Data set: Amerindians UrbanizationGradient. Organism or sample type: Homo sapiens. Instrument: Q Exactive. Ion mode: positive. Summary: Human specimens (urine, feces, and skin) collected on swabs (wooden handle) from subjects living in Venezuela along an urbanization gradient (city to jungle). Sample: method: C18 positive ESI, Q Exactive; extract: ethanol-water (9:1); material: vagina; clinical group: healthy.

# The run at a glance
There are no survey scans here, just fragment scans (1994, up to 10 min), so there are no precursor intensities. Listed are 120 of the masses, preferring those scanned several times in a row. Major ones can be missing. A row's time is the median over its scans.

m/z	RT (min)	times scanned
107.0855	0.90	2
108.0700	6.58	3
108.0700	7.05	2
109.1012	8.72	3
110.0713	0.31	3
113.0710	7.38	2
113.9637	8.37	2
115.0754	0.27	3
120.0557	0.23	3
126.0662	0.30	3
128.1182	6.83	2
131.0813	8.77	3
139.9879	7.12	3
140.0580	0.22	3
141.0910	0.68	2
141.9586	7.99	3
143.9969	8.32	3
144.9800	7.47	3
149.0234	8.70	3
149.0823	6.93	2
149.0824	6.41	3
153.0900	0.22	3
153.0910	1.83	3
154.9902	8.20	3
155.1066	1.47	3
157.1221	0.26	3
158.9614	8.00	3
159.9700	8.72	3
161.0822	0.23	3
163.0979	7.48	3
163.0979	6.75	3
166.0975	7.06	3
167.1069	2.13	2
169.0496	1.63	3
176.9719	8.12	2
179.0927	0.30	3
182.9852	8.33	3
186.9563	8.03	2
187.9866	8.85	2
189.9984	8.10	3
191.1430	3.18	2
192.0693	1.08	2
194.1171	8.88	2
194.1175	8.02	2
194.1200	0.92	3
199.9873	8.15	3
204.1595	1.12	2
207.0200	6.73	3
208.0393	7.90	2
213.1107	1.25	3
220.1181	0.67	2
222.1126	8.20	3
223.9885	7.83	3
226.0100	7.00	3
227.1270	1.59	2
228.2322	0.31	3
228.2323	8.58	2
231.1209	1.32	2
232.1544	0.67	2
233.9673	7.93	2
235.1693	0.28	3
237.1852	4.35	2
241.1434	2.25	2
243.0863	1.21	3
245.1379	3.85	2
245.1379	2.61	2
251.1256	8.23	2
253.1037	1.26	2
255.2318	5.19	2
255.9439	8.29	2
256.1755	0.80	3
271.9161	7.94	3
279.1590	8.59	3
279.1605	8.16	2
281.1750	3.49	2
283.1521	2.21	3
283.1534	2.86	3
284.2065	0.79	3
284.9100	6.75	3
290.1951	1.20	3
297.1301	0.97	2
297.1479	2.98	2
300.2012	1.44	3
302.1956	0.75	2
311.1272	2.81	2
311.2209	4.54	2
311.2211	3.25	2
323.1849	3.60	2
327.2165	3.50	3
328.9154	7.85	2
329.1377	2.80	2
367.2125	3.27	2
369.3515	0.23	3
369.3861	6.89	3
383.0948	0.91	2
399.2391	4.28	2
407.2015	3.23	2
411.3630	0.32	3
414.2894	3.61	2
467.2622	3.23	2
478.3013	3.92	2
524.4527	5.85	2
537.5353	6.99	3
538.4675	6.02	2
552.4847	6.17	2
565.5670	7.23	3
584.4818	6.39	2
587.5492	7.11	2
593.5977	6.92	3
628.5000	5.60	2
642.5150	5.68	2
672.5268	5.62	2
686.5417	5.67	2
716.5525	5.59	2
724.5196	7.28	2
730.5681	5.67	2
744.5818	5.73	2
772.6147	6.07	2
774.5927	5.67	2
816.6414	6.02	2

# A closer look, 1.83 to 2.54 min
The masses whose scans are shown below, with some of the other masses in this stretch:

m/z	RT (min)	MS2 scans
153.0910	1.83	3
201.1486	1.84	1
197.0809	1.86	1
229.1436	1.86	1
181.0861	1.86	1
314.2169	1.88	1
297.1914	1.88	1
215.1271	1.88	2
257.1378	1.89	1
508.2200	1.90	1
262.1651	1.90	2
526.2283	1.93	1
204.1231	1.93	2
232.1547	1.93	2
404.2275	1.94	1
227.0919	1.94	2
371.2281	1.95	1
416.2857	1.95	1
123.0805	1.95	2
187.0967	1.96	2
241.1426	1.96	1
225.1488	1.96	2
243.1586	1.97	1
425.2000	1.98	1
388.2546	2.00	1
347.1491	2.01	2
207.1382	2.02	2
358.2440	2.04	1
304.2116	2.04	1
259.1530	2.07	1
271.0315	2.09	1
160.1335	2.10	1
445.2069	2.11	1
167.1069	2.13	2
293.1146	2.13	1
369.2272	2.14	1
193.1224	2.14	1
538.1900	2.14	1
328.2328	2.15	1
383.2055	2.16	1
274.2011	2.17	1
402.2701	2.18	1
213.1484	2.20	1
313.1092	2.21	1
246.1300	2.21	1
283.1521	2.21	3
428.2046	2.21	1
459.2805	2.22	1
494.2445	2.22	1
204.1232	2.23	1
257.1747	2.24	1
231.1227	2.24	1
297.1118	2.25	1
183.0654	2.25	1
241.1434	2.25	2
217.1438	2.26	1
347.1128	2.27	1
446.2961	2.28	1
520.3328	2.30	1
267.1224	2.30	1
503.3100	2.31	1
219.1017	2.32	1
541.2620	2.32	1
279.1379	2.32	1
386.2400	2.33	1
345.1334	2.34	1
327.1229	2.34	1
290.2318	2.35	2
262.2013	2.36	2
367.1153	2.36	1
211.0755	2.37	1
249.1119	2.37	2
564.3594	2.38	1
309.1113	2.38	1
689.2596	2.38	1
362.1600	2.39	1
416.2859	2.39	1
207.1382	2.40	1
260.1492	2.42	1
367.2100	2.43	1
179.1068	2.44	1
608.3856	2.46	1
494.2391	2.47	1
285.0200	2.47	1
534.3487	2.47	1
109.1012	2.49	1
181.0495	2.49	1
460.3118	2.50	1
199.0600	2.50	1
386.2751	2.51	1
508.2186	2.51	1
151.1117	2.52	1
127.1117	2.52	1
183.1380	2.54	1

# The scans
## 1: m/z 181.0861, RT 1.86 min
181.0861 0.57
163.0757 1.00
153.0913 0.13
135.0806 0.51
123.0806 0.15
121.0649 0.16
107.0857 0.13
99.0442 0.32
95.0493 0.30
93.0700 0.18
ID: Ion formula C10H13O3+; adduct and structure open.
Peak assignments:
- 181.0861 = C10H13O3+ (precursor)
- 163.0757 = C10H11O2+
- 153.0913 = C9H13O2+
- 135.0806 = C9H11O+
- 121.0649 = C8H9O+
- 107.0857 = C8H11+
- 99.0442 = C5H7O2+
- 95.0493 = C6H7O+
- 93.0700 = C7H9+

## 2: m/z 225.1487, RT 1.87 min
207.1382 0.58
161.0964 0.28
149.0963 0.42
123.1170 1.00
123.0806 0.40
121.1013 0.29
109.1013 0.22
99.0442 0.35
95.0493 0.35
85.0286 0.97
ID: Ion formula C13H21O3+; adduct and structure open.
Peak assignments:
- 207.1382 = C13H19O2+
- 161.0964 = C11H13O+
- 149.0963 = C10H13O+
- 123.1170 = C9H15+
- 121.1013 = C9H13+
- 109.1013 = C8H13+
- 99.0442 = C5H7O2+
- 95.0493 = C6H7O+
- 85.0286 = C4H5O2+

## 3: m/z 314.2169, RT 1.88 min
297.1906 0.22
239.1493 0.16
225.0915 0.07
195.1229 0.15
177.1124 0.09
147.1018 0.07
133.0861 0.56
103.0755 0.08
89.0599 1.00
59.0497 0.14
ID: Ion C13H32NO7+, likely [M+NH4]+ of C13H28O7; structure open. Class: Organooxygen compounds.
Peak assignments:
- 297.1906 = C13H29O7+
- 239.1493 = C10H23O6+
- 195.1229 = C8H19O5+
- 147.1018 = C7H15O3+
- 133.0861 = C6H13O3+
- 103.0755 = C5H11O2+
- 89.0599 = C4H9O2+
- 59.0497 = C3H7O+

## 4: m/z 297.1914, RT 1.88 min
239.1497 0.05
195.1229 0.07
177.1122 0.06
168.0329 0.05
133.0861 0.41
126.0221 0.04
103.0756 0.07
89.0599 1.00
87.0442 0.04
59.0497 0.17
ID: Comes out with scan 3, and the two masses fit one molecule, C13H28O7, as [M+NH4]+ there and [M+H]+ here. That would make the ion C13H29O7+.
Peak assignments:
- 195.1229 = C8H19O5+
- 177.1122 = C8H17O4+
- 133.0861 = C6H13O3+
- 103.0756 = C5H11O2+
- 89.0599 = C4H9O2+
- 87.0442 = C4H7O2+
- 59.0497 = C3H7O+

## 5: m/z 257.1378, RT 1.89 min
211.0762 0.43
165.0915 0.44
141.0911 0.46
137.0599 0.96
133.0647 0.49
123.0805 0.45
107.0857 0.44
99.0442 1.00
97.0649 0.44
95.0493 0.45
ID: Ion formula C13H21O5+; adduct and structure open.
Peak assignments:
- 165.0915 = C10H13O2+
- 141.0911 = C8H13O2+
- 137.0599 = C8H9O2+
- 133.0647 = C9H9O+
- 107.0857 = C8H11+
- 99.0442 = C5H7O2+
- 97.0649 = C6H9O+
- 95.0493 = C6H7O+

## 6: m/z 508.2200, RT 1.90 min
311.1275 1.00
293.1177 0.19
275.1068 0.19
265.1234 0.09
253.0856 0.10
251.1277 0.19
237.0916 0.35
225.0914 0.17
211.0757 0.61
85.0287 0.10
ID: Ion C25H34NO10+, likely [M+NH4]+ of C25H30O10; structure open. Class: Diarylheptanoids.
Peak assignments:
- 311.1275 = C19H19O4+
- 275.1068 = C19H15O2+
- 265.1234 = C18H17O2+
- 253.0856 = C16H13O3+
- 251.1277 = C14H19O4+
- 237.0916 = C16H13O2+
- 225.0914 = C15H13O2+
- 211.0757 = C14H11O2+
- 85.0287 = C4H5O2+

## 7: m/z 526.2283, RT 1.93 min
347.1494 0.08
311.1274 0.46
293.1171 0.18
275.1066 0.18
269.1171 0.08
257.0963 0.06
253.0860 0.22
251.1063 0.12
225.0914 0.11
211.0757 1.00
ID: Ion C25H36NO11+, likely [M+NH4]+ of C25H32O11; structure open. Class: Diarylheptanoids.
Peak assignments:
- 347.1494 = C19H23O6+
- 275.1066 = C19H15O2+
- 269.1171 = C17H17O3+
- 257.0963 = C19H13O+
- 253.0860 = C16H13O3+
- 251.1063 = C17H15O2+
- 225.0914 = C15H13O2+
- 211.0757 = C14H11O2+

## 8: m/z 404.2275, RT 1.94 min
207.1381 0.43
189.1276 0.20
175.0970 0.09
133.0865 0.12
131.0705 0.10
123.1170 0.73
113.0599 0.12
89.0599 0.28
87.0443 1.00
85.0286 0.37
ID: Ion C19H34NO8+, likely [M+NH4]+ of C19H30O8; structure open. Class: Prenol lipids.
Peak assignments:
- 207.1381 = C13H19O2+
- 189.1276 = C13H17O+
- 175.0970 = C8H15O4+
- 133.0865 = C6H13O3+
- 131.0705 = C6H11O3+
- 123.1170 = C9H15+
- 113.0599 = C6H9O2+
- 89.0599 = C4H9O2+
- 87.0443 = C4H7O2+
- 85.0286 = C4H5O2+
Possible structures for C19H30O8 [M+NH4]+ (probability):
- CC(=O)C=C(O)C1=C(C)CC(OC2OC(CO)C(O)C(O)C2O)CC1(C)C (0.23)
- CC(=O)C=CC12OC1(C)CC(OC1OC(CO)C(O)C(O)C1O)CC2(C)C (0.08)
- Sonchuionoside C, CC(=O)C=CC1=C(C)C(O)C(OC2OC(CO)C(O)C(O)C2O)CC1(C)C (0.06)
- Citroside A, CC(=O)C=C=C1C(C)(C)CC(O)CC1(C)OC1OC(CO)C(O)C(O)C1O (0.04)
- not listed (0.59)

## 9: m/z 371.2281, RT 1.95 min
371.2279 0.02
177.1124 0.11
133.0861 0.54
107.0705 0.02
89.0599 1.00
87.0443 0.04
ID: Octaethylene glycol, OCCOCCOCCOCCOCCOCCOCCOCCO; C16H34O9, [M+H]+. No standard was run. Class: Organooxygen compounds.
Peak assignments:
- 371.2279 = C16H35O9+ (precursor)
- 177.1124 = C8H17O4+ from *CCOCCOCCOCCO
- 133.0861 = C6H13O3+ from *CCOCCOCCO
- 89.0599 = C4H9O2+ from *CCOCCO
Possible structures for C16H34O9 [M+H]+ (probability):
- Octaethylene glycol, OCCOCCOCCOCCOCCOCCOCCOCCO (0.92)
- not listed (0.08)

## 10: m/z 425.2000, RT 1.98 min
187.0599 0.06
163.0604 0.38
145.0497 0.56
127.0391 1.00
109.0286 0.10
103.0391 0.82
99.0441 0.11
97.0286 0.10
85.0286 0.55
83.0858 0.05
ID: Ion C18H33O11+, likely [M+H]+ of C18H32O11; structure open. Class: Saccharolipids.
Peak assignments:
- 187.0599 = C8H11O5+
- 163.0604 = C6H11O5+
- 145.0497 = C6H9O4+
- 127.0391 = C6H7O3+
- 109.0286 = C6H5O2+
- 103.0391 = C4H7O3+
- 99.0441 = C5H7O2+
- 97.0286 = C5H5O2+
- 85.0286 = C4H5O2+
- 83.0858 = C6H11+

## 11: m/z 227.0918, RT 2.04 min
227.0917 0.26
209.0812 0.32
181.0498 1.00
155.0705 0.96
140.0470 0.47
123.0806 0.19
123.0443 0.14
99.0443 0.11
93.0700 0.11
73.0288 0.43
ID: Ion C11H15O5+, likely [M+H]+ of C11H14O5; structure open. Class: Organooxygen compounds.
Peak assignments:
- 227.0917 = C11H15O5+ (precursor)
- 209.0812 = C11H13O4+
- 181.0498 = C9H9O4+
- 155.0705 = C8H11O3+
- 140.0470 = C7H8O3+•
- 123.0443 = C7H7O2+
- 99.0443 = C5H7O2+
- 93.0700 = C7H9+
- 73.0288 = C3H5O2+
Possible structures for C11H14O5 [M+H]+ (probability):
- COc1cc(C(=O)CCO)cc(OC)c1O (0.44)
- COc1cc(C(=O)CCO)cc(CO)c1O (0.03)
- not listed (0.53)

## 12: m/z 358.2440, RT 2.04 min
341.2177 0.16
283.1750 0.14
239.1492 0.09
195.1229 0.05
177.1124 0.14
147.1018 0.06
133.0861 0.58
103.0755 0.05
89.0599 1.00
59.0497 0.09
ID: Ion C15H36NO8+, likely [M+NH4]+ of C15H32O8; structure open. Class: Organooxygen compounds.
Peak assignments:
- 341.2177 = C15H33O8+
- 283.1750 = C12H27O7+
- 239.1492 = C10H23O6+
- 195.1229 = C8H19O5+
- 177.1124 = C8H17O4+
- 147.1018 = C7H15O3+
- 133.0861 = C6H13O3+
- 103.0755 = C5H11O2+
- 89.0599 = C4H9O2+
- 59.0497 = C3H7O+

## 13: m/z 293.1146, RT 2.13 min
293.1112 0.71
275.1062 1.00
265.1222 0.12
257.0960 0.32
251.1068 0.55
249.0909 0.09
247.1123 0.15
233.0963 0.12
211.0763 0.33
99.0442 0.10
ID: Formula candidates: C17H18NaO3+, score 0.16.

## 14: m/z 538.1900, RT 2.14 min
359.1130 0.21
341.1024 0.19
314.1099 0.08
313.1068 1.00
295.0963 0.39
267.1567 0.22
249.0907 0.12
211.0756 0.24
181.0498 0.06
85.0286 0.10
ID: Formula candidates: C20H32N3O14+, score 0.13. By mass alone: 85.0286 C4H5O2+.

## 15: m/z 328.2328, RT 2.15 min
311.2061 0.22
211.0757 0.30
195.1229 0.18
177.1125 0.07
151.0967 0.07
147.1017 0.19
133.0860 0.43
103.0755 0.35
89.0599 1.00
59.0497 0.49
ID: Ion C14H34NO7+, likely [M+NH4]+ of C14H30O7; structure open. Class: Organooxygen compounds.
Peak assignments:
- 311.2061 = C14H31O7+
- 195.1229 = C8H19O5+
- 177.1125 = C8H17O4+
- 151.0967 = C6H15O4+
- 147.1017 = C7H15O3+
- 133.0860 = C6H13O3+
- 103.0755 = C5H11O2+
- 89.0599 = C4H9O2+
- 59.0497 = C3H7O+
Possible structures for C14H30O7 [M+NH4]+ (probability):
- OCCCOCCOCCOCCOCCOCCCO (0.10)
- OCCCOCCCOCCOCCOCCOCCO (in silico) (0.05)
- CC(O)COC(C)COCCOCCOCCOCCO (in silico) (0.04)
- not listed (0.81)

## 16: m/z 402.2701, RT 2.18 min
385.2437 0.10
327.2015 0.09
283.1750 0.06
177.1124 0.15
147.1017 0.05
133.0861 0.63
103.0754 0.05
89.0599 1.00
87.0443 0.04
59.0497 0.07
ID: Ion C17H40NO9+, likely [M+NH4]+ of C17H36O9; structure open. Class: Organooxygen compounds.
Peak assignments:
- 385.2437 = C17H37O9+
- 327.2015 = C14H31O8+
- 283.1750 = C12H27O7+
- 177.1124 = C8H17O4+
- 147.1017 = C7H15O3+
- 133.0861 = C6H13O3+
- 103.0754 = C5H11O2+
- 89.0599 = C4H9O2+
- 87.0443 = C4H7O2+
- 59.0497 = C3H7O+
Possible structures for C17H36O9 [M+NH4]+ (probability):
- COCCOCCOCCOCCOCCOCCOCCOCCO (0.23)
- OCCOCCOCCOCCCOCCOCCOCCOCCO (in silico) (0.06)
- OCCOCCOCCCOCCOCCOCCOCCOCCO (in silico) (0.03)
- not listed (0.68)

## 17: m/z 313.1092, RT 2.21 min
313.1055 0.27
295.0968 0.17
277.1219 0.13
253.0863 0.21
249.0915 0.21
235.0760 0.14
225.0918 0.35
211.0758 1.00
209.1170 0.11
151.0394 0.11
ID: Ion formula C18H17O5+; adduct and structure open.
Peak assignments:
- 313.1055 = C18H17O5+ (precursor)
- 295.0968 = C18H15O4+
- 253.0863 = C16H13O3+
- 249.0915 = C17H13O2+
- 235.0760 = C16H11O2+
- 225.0918 = C15H13O2+
- 211.0758 = C14H11O2+
- 151.0394 = C8H7O3+

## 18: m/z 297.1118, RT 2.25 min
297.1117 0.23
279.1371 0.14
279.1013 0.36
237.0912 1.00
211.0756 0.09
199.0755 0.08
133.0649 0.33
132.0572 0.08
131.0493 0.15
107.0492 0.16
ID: Ion formula C18H17O4+; adduct and structure open.
Peak assignments:
- 297.1117 = C18H17O4+ (precursor)
- 279.1013 = C18H15O3+
- 237.0912 = C16H13O2+
- 211.0756 = C14H11O2+
- 199.0755 = C13H11O2+
- 133.0649 = C9H9O+
- 131.0493 = C9H7O+
- 107.0492 = C7H7O+

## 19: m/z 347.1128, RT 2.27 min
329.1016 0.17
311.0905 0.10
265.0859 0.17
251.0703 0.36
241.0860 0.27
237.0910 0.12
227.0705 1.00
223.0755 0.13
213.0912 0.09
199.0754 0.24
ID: Ion C18H19O7+, likely [M+H]+ of C18H18O7; structure open.
Peak assignments:
- 329.1016 = C18H17O6+
- 311.0905 = C18H15O5+
- 265.0859 = C17H13O3+
- 251.0703 = C16H11O3+
- 241.0860 = C15H13O3+
- 237.0910 = C16H13O2+
- 227.0705 = C14H11O3+
- 223.0755 = C15H11O2+
- 213.0912 = C14H13O2+
- 199.0754 = C13H11O2+
Possible structures for C18H18O7 [M+H]+ (probability):
- CCCC1OC(CC(=O)O)CC23OC12C(=O)c1c(O)cccc1C3=O (0.16)
- O=C(O)CCCC1=C(CCCC(=O)O)C(=O)c2c(O)cccc2C1=O (0.04)
- CCCC1OC2CC(=O)OC2C2C(=O)c3cccc(O)c3C(=O)C12O (in silico) (0.03)
- not listed (0.77)

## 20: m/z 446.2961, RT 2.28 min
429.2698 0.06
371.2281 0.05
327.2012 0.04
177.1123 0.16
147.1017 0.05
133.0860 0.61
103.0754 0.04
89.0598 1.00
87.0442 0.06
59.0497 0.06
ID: Ion C19H44NO10+, likely [M+NH4]+ of C19H40O10; structure open. Class: Organooxygen compounds.
Peak assignments:
- 429.2698 = C19H41O10+
- 371.2281 = C16H35O9+
- 177.1123 = C8H17O4+
- 147.1017 = C7H15O3+
- 133.0860 = C6H13O3+
- 89.0598 = C4H9O2+
- 87.0442 = C4H7O2+
- 59.0497 = C3H7O+
Possible structures for C19H40O10 [M+NH4]+ (probability):
- CC(O)COCCOCCOCCOCCOCCOCCOCCOCCO (0.27)
- CC(CO)OCCOCCOCCOCCOCCOCCOCCOCCO (in silico) (0.09)
- nonaethylene glycol monomethyl ether, COCCOCCOCCOCCOCCOCCOCCOCCOCCO (0.07)
- OCCCOCCOCCOCCOCCOCCOCCOCCOCCO (in silico) (0.04)
- not listed (0.53)

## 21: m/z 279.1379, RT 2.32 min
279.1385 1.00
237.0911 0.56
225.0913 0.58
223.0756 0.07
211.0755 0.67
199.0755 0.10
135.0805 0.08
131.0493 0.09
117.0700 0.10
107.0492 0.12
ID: Ion formula C19H19O2+; adduct and structure open.
Peak assignments:
- 279.1385 = C19H19O2+ (precursor)
- 237.0911 = C16H13O2+
- 225.0913 = C15H13O2+
- 223.0756 = C15H11O2+
- 211.0755 = C14H11O2+
- 199.0755 = C13H11O2+
- 135.0805 = C9H11O+
- 131.0493 = C9H7O+
- 117.0700 = C9H9+
- 107.0492 = C7H7O+

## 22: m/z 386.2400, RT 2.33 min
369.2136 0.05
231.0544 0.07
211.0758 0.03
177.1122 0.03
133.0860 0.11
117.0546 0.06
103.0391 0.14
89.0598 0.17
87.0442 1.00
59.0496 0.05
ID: Ion C16H36NO9+, likely [M+NH4]+ of C16H32O9; structure open.
Peak assignments:
- 369.2136 = C16H33O9+
- 133.0860 = C6H13O3+
- 117.0546 = C5H9O3+
- 103.0391 = C4H7O3+
- 89.0598 = C4H9O2+
- 87.0442 = C4H7O2+
- 59.0496 = C3H7O+
Possible structures for C16H32O9 [M+NH4]+ (probability):
- CC(=O)OCCOCCOCCOCCOCCOCCOCCO (in silico) (0.07)
- COC(=O)CCOCCOCCOCCOCCOCCOCCO (0.03)
- not listed (0.90)

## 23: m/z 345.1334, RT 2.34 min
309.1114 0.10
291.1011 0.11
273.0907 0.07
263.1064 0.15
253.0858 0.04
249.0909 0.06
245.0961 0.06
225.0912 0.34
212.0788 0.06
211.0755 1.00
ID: Ion C19H21O6+, likely [M+H]+ of C19H20O6; structure open.
Peak assignments:
- 309.1114 = C19H17O4+
- 291.1011 = C19H15O3+
- 273.0907 = C19H13O2+
- 263.1064 = C18H15O2+
- 253.0858 = C16H13O3+
- 249.0909 = C17H13O2+
- 245.0961 = C18H13O+
- 225.0912 = C15H13O2+
- 211.0755 = C14H11O2+
Possible structures for C19H20O6 [M+H]+ (probability):
- carpinontriol B, O=C1CCc2ccc(O)c(c2)-c2cc(ccc2O)CC(O)C(O)C1O (0.13)
- Carpinontriol A, O=C1CC(O)C(O)Cc2ccc(O)c(c2)-c2cc(ccc2O)CC1O (0.11)
- O=C1CC(O)Cc2ccc(O)c(c2)-c2cc(ccc2O)CC(O)C1O (0.04)
- not listed (0.72)

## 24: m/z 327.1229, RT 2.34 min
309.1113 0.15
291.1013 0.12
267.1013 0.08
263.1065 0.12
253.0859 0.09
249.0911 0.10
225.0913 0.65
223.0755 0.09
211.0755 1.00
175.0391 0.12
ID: Elutes with scan 23, and together they fit one molecule, C19H20O6, as [M+H]+ there and [M+H-H2O]+ here. That would make the ion C19H19O5+.
Peak assignments:
- 309.1113 = C19H17O4+
- 291.1013 = C19H15O3+
- 267.1013 = C17H15O3+
- 263.1065 = C18H15O2+
- 253.0859 = C16H13O3+
- 249.0911 = C17H13O2+
- 225.0913 = C15H13O2+
- 223.0755 = C15H11O2+
- 211.0755 = C14H11O2+
- 175.0391 = C10H7O3+

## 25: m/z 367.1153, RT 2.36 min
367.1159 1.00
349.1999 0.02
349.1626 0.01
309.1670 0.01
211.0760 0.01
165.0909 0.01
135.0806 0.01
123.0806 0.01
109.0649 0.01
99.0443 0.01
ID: Appears at about the same time as scan 23, and the two masses fit one molecule, C19H20O6, as [M+H]+ there and [M+Na]+ here. The ion is then C19H20NaO6+.
Peak assignments:
- 367.1159 = C19H20NaO6+ (precursor)
- 211.0760 = C14H11O2+
- 165.0909 = C10H13O2+
- 135.0806 = C9H11O+
- 109.0649 = C7H9O+
- 99.0443 = C5H7O2+

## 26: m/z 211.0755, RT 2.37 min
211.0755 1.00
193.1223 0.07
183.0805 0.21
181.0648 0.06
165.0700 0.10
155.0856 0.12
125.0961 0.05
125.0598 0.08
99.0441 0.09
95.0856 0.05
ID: Ion formula C14H11O2+; adduct and structure open.

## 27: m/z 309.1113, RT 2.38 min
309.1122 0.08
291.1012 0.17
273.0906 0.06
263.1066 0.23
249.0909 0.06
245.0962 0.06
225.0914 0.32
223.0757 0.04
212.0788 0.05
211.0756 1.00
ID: Elutes with scan 23, and together they fit one molecule, C19H20O6, as [M+H]+ there and [M+H-2H2O]+ here. The ion is then C19H17O4+.
Peak assignments:
- 309.1122 = C19H17O4+ (precursor)
- 291.1012 = C19H15O3+
- 273.0906 = C19H13O2+
- 263.1066 = C18H15O2+
- 249.0909 = C17H13O2+
- 245.0962 = C18H13O+
- 225.0914 = C15H13O2+
- 223.0757 = C15H11O2+
- 211.0756 = C14H11O2+
Possible structures for C19H16O4 [M+H]+ (probability):
- O=C1C=Cc2ccc(O)c(c2)-c2cc(ccc2O)CCC(=O)C1 (in silico) (0.13)
- O=C1C=CC(=O)Cc2ccc(O)c(c2)-c2cc(ccc2O)CC1 (in silico) (0.04)
- not listed (0.83)

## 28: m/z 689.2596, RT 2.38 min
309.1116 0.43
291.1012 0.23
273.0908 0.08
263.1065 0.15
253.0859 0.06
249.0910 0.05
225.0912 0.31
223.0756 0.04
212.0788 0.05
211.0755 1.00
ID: Elutes with scan 23, and together they fit one molecule, C19H20O6, as [M+H]+ there and [2M+H]+ here. The ion is then C38H41O12+.
Peak assignments:
- 309.1116 = C19H17O4+
- 291.1012 = C19H15O3+
- 273.0908 = C19H13O2+
- 263.1065 = C18H15O2+
- 253.0859 = C16H13O3+
- 249.0910 = C17H13O2+
- 225.0912 = C15H13O2+
- 223.0756 = C15H11O2+
- 211.0755 = C14H11O2+
Possible structures for C19H20O6 [2M+H]+ (probability):
- carpinontriol B, O=C1CCc2ccc(O)c(c2)-c2cc(ccc2O)CC(O)C(O)C1O (0.27)
- Carpinontriol A, O=C1CC(O)C(O)Cc2ccc(O)c(c2)-c2cc(ccc2O)CC1O (0.15)
- O=C1CC(O)Cc2ccc(O)c(c2)-c2cc(ccc2O)CC(O)C1O (0.04)
- not listed (0.54)

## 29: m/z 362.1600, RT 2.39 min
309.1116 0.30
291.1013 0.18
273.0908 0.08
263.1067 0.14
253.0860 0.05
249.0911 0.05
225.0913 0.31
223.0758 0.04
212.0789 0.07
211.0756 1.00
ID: Appears at about the same time as scan 23, and the two masses fit one molecule, C19H20O6, as [M+H]+ there and [M+NH4]+ here. That would make the ion C19H24NO6+.
Peak assignments:
- 309.1116 = C19H17O4+
- 291.1013 = C19H15O3+
- 273.0908 = C19H13O2+
- 263.1067 = C18H15O2+
- 253.0860 = C16H13O3+
- 249.0911 = C17H13O2+
- 225.0913 = C15H13O2+
- 211.0756 = C14H11O2+
Possible structures for C19H20O6 [M+NH4]+ (probability):
- carpinontriol B, O=C1CCc2ccc(O)c(c2)-c2cc(ccc2O)CC(O)C(O)C1O (0.18)
- Carpinontriol A, O=C1CC(O)C(O)Cc2ccc(O)c(c2)-c2cc(ccc2O)CC1O (0.08)
- O=C1CC(O)Cc2ccc(O)c(c2)-c2cc(ccc2O)CC(O)C1O (0.08)
- not listed (0.66)

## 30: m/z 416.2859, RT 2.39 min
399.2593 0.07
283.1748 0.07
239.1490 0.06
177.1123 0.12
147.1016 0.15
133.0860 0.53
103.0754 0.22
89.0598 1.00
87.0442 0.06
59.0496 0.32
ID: Ion C18H42NO9+, likely [M+NH4]+ of C18H38O9; structure open. Class: Organooxygen compounds.
Peak assignments:
- 399.2593 = C18H39O9+
- 283.1748 = C12H27O7+
- 239.1490 = C10H23O6+
- 177.1123 = C8H17O4+
- 147.1016 = C7H15O3+
- 133.0860 = C6H13O3+
- 103.0754 = C5H11O2+
- 89.0598 = C4H9O2+
- 87.0442 = C4H7O2+
- 59.0496 = C3H7O+
Possible structures for C18H38O9 [M+NH4]+ (probability):
- CC(O)COC(C)COCCOCCOCCOCCOCCOCCO (in silico) (0.13)
- COCCOCCOCCOCCOCCOCCOCCOCCCO (0.05)
- COCCOCCOCCOCCOCCOCCOCCOCCOC (0.05)
- CC(CO)OCC(C)OCCOCCOCCOCCOCCOCCO (in silico) (0.03)
- not listed (0.74)

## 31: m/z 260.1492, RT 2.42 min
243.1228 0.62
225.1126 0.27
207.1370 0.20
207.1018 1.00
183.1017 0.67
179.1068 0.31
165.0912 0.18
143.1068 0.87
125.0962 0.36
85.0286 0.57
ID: Lipid: CAR 5:1;O (C12H21NO5, [M+H]+). The places of the oxygens and of any double bond are not determined.
Peak assignments:
- 243.1228 = C12H19O5+
- 225.1126 = C12H17O4+
- 207.1018 = C12H15O3+
- 183.1017 = C10H15O3+
- 179.1068 = C11H15O2+
- 165.0912 = C10H13O2+
- 143.1068 = C8H15O2+
- 125.0962 = C8H13O+
- 85.0286 = C4H5O2+

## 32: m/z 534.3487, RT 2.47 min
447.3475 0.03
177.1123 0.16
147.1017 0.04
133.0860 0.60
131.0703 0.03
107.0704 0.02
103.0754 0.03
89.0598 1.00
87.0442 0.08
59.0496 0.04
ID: Ion C23H52NO12+, likely [M+NH4]+ of C23H48O12; structure open. Class: Organooxygen compounds.
Peak assignments:
- 177.1123 = C8H17O4+
- 133.0860 = C6H13O3+
- 89.0598 = C4H9O2+
- 87.0442 = C4H7O2+
- 59.0496 = C3H7O+

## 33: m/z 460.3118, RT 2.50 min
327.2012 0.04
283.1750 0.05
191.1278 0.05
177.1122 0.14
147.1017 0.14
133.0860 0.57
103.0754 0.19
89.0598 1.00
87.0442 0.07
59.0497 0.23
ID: Ion C20H46NO10+, likely [M+NH4]+ of C20H42O10; structure open. Class: Organooxygen compounds.
Peak assignments:
- 327.2012 = C14H31O8+
- 283.1750 = C12H27O7+
- 191.1278 = C9H19O4+
- 177.1122 = C8H17O4+
- 147.1017 = C7H15O3+
- 133.0860 = C6H13O3+
- 103.0754 = C5H11O2+
- 89.0598 = C4H9O2+
- 87.0442 = C4H7O2+
- 59.0497 = C3H7O+
Possible structures for C20H42O10 [M+NH4]+ (probability):
- CC(O)COC(C)COCCOCCOCCOCCOCCOCCOCCO (in silico) (0.09)
- CC(CO)OCC(C)OCCOCCOCCOCCOCCOCCOCCO (in silico) (0.06)
- not listed (0.85)

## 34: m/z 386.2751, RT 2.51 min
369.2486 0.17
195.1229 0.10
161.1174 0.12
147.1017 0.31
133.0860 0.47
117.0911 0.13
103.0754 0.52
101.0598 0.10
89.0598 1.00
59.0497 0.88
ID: Ion C17H40NO8+, likely [M+NH4]+ of C17H36O8; structure open. Class: Organooxygen compounds.
Peak assignments:
- 369.2486 = C17H37O8+
- 195.1229 = C8H19O5+
- 161.1174 = C8H17O3+
- 147.1017 = C7H15O3+
- 133.0860 = C6H13O3+
- 117.0911 = C6H13O2+
- 103.0754 = C5H11O2+
- 101.0598 = C5H9O2+
- 89.0598 = C4H9O2+
- 59.0497 = C3H7O+

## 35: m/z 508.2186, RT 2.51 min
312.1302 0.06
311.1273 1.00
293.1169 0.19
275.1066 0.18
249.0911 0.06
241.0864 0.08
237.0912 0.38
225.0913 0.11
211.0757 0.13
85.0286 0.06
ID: Ion C25H34NO10+, likely [M+NH4]+ of C25H30O10; structure open. Class: Diarylheptanoids.
Peak assignments:
- 311.1273 = C19H19O4+
- 275.1066 = C19H15O2+
- 249.0911 = C17H13O2+
- 241.0864 = C15H13O3+
- 237.0912 = C16H13O2+
- 225.0913 = C15H13O2+
- 211.0757 = C14H11O2+
- 85.0286 = C4H5O2+

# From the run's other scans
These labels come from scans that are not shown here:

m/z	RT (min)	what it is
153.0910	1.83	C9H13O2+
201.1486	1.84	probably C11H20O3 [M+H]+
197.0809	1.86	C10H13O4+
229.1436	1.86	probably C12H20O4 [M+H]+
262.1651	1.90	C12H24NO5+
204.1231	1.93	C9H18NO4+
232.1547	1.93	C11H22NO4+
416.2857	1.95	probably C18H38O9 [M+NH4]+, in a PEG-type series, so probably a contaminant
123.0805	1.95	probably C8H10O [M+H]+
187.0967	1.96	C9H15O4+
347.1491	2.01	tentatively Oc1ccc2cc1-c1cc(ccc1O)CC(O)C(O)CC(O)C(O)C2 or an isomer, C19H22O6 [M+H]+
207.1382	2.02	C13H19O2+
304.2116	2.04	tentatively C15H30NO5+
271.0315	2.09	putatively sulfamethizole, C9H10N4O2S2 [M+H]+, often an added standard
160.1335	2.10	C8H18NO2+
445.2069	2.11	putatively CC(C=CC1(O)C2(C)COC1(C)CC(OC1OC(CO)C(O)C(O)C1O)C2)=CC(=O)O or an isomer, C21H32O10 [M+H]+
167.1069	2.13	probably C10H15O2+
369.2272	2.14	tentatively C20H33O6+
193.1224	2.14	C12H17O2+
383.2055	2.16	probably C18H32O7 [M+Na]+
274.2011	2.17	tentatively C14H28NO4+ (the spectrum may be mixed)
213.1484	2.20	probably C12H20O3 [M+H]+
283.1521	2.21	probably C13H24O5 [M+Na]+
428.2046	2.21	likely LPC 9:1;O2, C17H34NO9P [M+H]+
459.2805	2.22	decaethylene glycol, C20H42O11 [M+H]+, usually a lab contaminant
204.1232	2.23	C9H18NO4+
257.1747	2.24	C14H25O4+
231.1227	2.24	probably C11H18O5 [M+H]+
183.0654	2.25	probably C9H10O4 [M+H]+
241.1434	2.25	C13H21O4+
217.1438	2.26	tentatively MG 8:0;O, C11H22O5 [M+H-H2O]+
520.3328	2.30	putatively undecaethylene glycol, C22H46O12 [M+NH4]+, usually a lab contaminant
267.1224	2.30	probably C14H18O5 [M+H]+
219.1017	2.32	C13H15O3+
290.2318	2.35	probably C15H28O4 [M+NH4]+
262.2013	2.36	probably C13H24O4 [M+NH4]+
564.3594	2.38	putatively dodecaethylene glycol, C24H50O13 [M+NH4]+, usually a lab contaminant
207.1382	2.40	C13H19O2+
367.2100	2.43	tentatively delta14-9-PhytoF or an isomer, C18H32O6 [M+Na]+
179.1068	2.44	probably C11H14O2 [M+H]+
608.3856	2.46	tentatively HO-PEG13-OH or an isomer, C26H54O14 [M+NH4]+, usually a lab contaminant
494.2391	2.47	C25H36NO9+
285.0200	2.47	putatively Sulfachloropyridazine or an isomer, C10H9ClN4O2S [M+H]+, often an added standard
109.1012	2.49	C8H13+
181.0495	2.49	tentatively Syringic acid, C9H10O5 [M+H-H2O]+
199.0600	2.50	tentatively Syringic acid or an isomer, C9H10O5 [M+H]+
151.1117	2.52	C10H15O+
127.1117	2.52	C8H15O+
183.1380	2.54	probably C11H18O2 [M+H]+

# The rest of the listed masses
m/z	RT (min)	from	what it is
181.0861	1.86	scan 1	C10H13O3+
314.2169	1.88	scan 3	probably C13H28O7 [M+NH4]+, in a PEG-type series, so probably a contaminant
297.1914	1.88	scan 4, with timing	probably [M+H]+ of the molecule that gives 314.2169 (C13H28O7), in a PEG-type series, so probably a contaminant
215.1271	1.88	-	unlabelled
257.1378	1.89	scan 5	C13H21O5+
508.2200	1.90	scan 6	probably C25H30O10 [M+NH4]+
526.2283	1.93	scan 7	probably C25H32O11 [M+NH4]+
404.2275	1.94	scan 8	probably C19H30O8 [M+NH4]+
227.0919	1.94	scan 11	probably C11H14O5 [M+H]+
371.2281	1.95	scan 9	Octaethylene glycol, C16H34O9 [M+H]+, usually a lab contaminant
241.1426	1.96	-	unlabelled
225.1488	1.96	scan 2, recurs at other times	C13H21O3+ (perhaps background, or a peak's tail)
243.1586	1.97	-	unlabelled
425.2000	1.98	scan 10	probably C18H32O11 [M+H]+
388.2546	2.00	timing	probably [M+NH4]+ of the molecule that gives 371.2281 (Octaethylene glycol), usually a lab contaminant
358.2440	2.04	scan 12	probably C15H32O8 [M+NH4]+, in a PEG-type series, so probably a contaminant
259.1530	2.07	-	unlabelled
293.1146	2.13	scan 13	unlabelled
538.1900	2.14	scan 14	unlabelled
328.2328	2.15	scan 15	probably C14H30O7 [M+NH4]+, in a PEG-type series, so probably a contaminant
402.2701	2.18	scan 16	probably C17H36O9 [M+NH4]+, in a PEG-type series, so probably a contaminant
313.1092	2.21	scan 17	C18H17O5+
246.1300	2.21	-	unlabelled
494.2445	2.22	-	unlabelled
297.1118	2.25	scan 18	C18H17O4+
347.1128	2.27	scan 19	probably C18H18O7 [M+H]+
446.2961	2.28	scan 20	probably C19H40O10 [M+NH4]+, in a PEG-type series, so probably a contaminant
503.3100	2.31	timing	probably [M+H]+ of the molecule that gives 520.3328 (putatively undecaethylene glycol), usually a lab contaminant
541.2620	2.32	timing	probably [M+K]+ of the molecule that gives 520.3328 (putatively undecaethylene glycol), usually a lab contaminant
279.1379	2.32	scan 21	C19H19O2+
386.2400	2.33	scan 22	probably C16H32O9 [M+NH4]+
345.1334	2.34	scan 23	probably C19H20O6 [M+H]+
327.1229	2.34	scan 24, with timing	probably [M+H-H2O]+ of the molecule that gives 345.1334 (C19H20O6)
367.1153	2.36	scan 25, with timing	probably [M+Na]+ of the molecule that gives 345.1334 (C19H20O6)
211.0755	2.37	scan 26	probably C14H11O2+
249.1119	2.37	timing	probably [M+H-H2O]+ of the molecule that gives 267.1224 (C14H18O5)
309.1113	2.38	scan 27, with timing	probably [M+H-2H2O]+ of the molecule that gives 345.1334 (C19H20O6)
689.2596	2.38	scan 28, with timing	probably [2M+H]+ of the molecule that gives 345.1334 (C19H20O6)
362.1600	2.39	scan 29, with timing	probably [M+NH4]+ of the molecule that gives 345.1334 (C19H20O6)
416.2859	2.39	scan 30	probably C18H38O9 [M+NH4]+, in a PEG-type series, so probably a contaminant
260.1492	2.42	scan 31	CAR 5:1;O, C12H21NO5 [M+H]+
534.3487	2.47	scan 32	probably C23H48O12 [M+NH4]+, in a PEG-type series, so probably a contaminant
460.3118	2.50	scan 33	probably C20H42O10 [M+NH4]+, in a PEG-type series, so probably a contaminant
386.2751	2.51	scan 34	probably C17H36O8 [M+NH4]+, in a PEG-type series, so probably a contaminant
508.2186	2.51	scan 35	probably C25H30O10 [M+NH4]+

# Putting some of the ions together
- At 1.88 min, 2 masses probably come from one molecule, C13H28O7, in a PEG-type series, so probably a contaminant: 314.2169 [M+NH4]+ and 297.1914 [M+H]+.
- At 1.95 min, 2 masses probably come from one molecule, Octaethylene glycol (C16H34O9), usually a lab contaminant: 371.2281 [M+H]+ and 388.2546 [M+NH4]+.
- At 2.30 min, 3 masses probably come from one molecule, putatively undecaethylene glycol (C22H46O12), usually a lab contaminant: 520.3328 [M+NH4]+, 503.3100 [M+H]+ and 541.2620 [M+K]+.
- At 2.30 min, 2 masses probably come from one molecule, C14H18O5: 267.1224 [M+H]+ and 249.1119 [M+H-H2O]+.
- At 2.34 min, 6 masses probably come from one molecule, C19H20O6: 345.1334 [M+H]+, 367.1153 [M+Na]+, 362.1600 [M+NH4]+, 327.1229 [M+H-H2O]+, 309.1113 [M+H-2H2O]+ and 689.2596 [2M+H]+.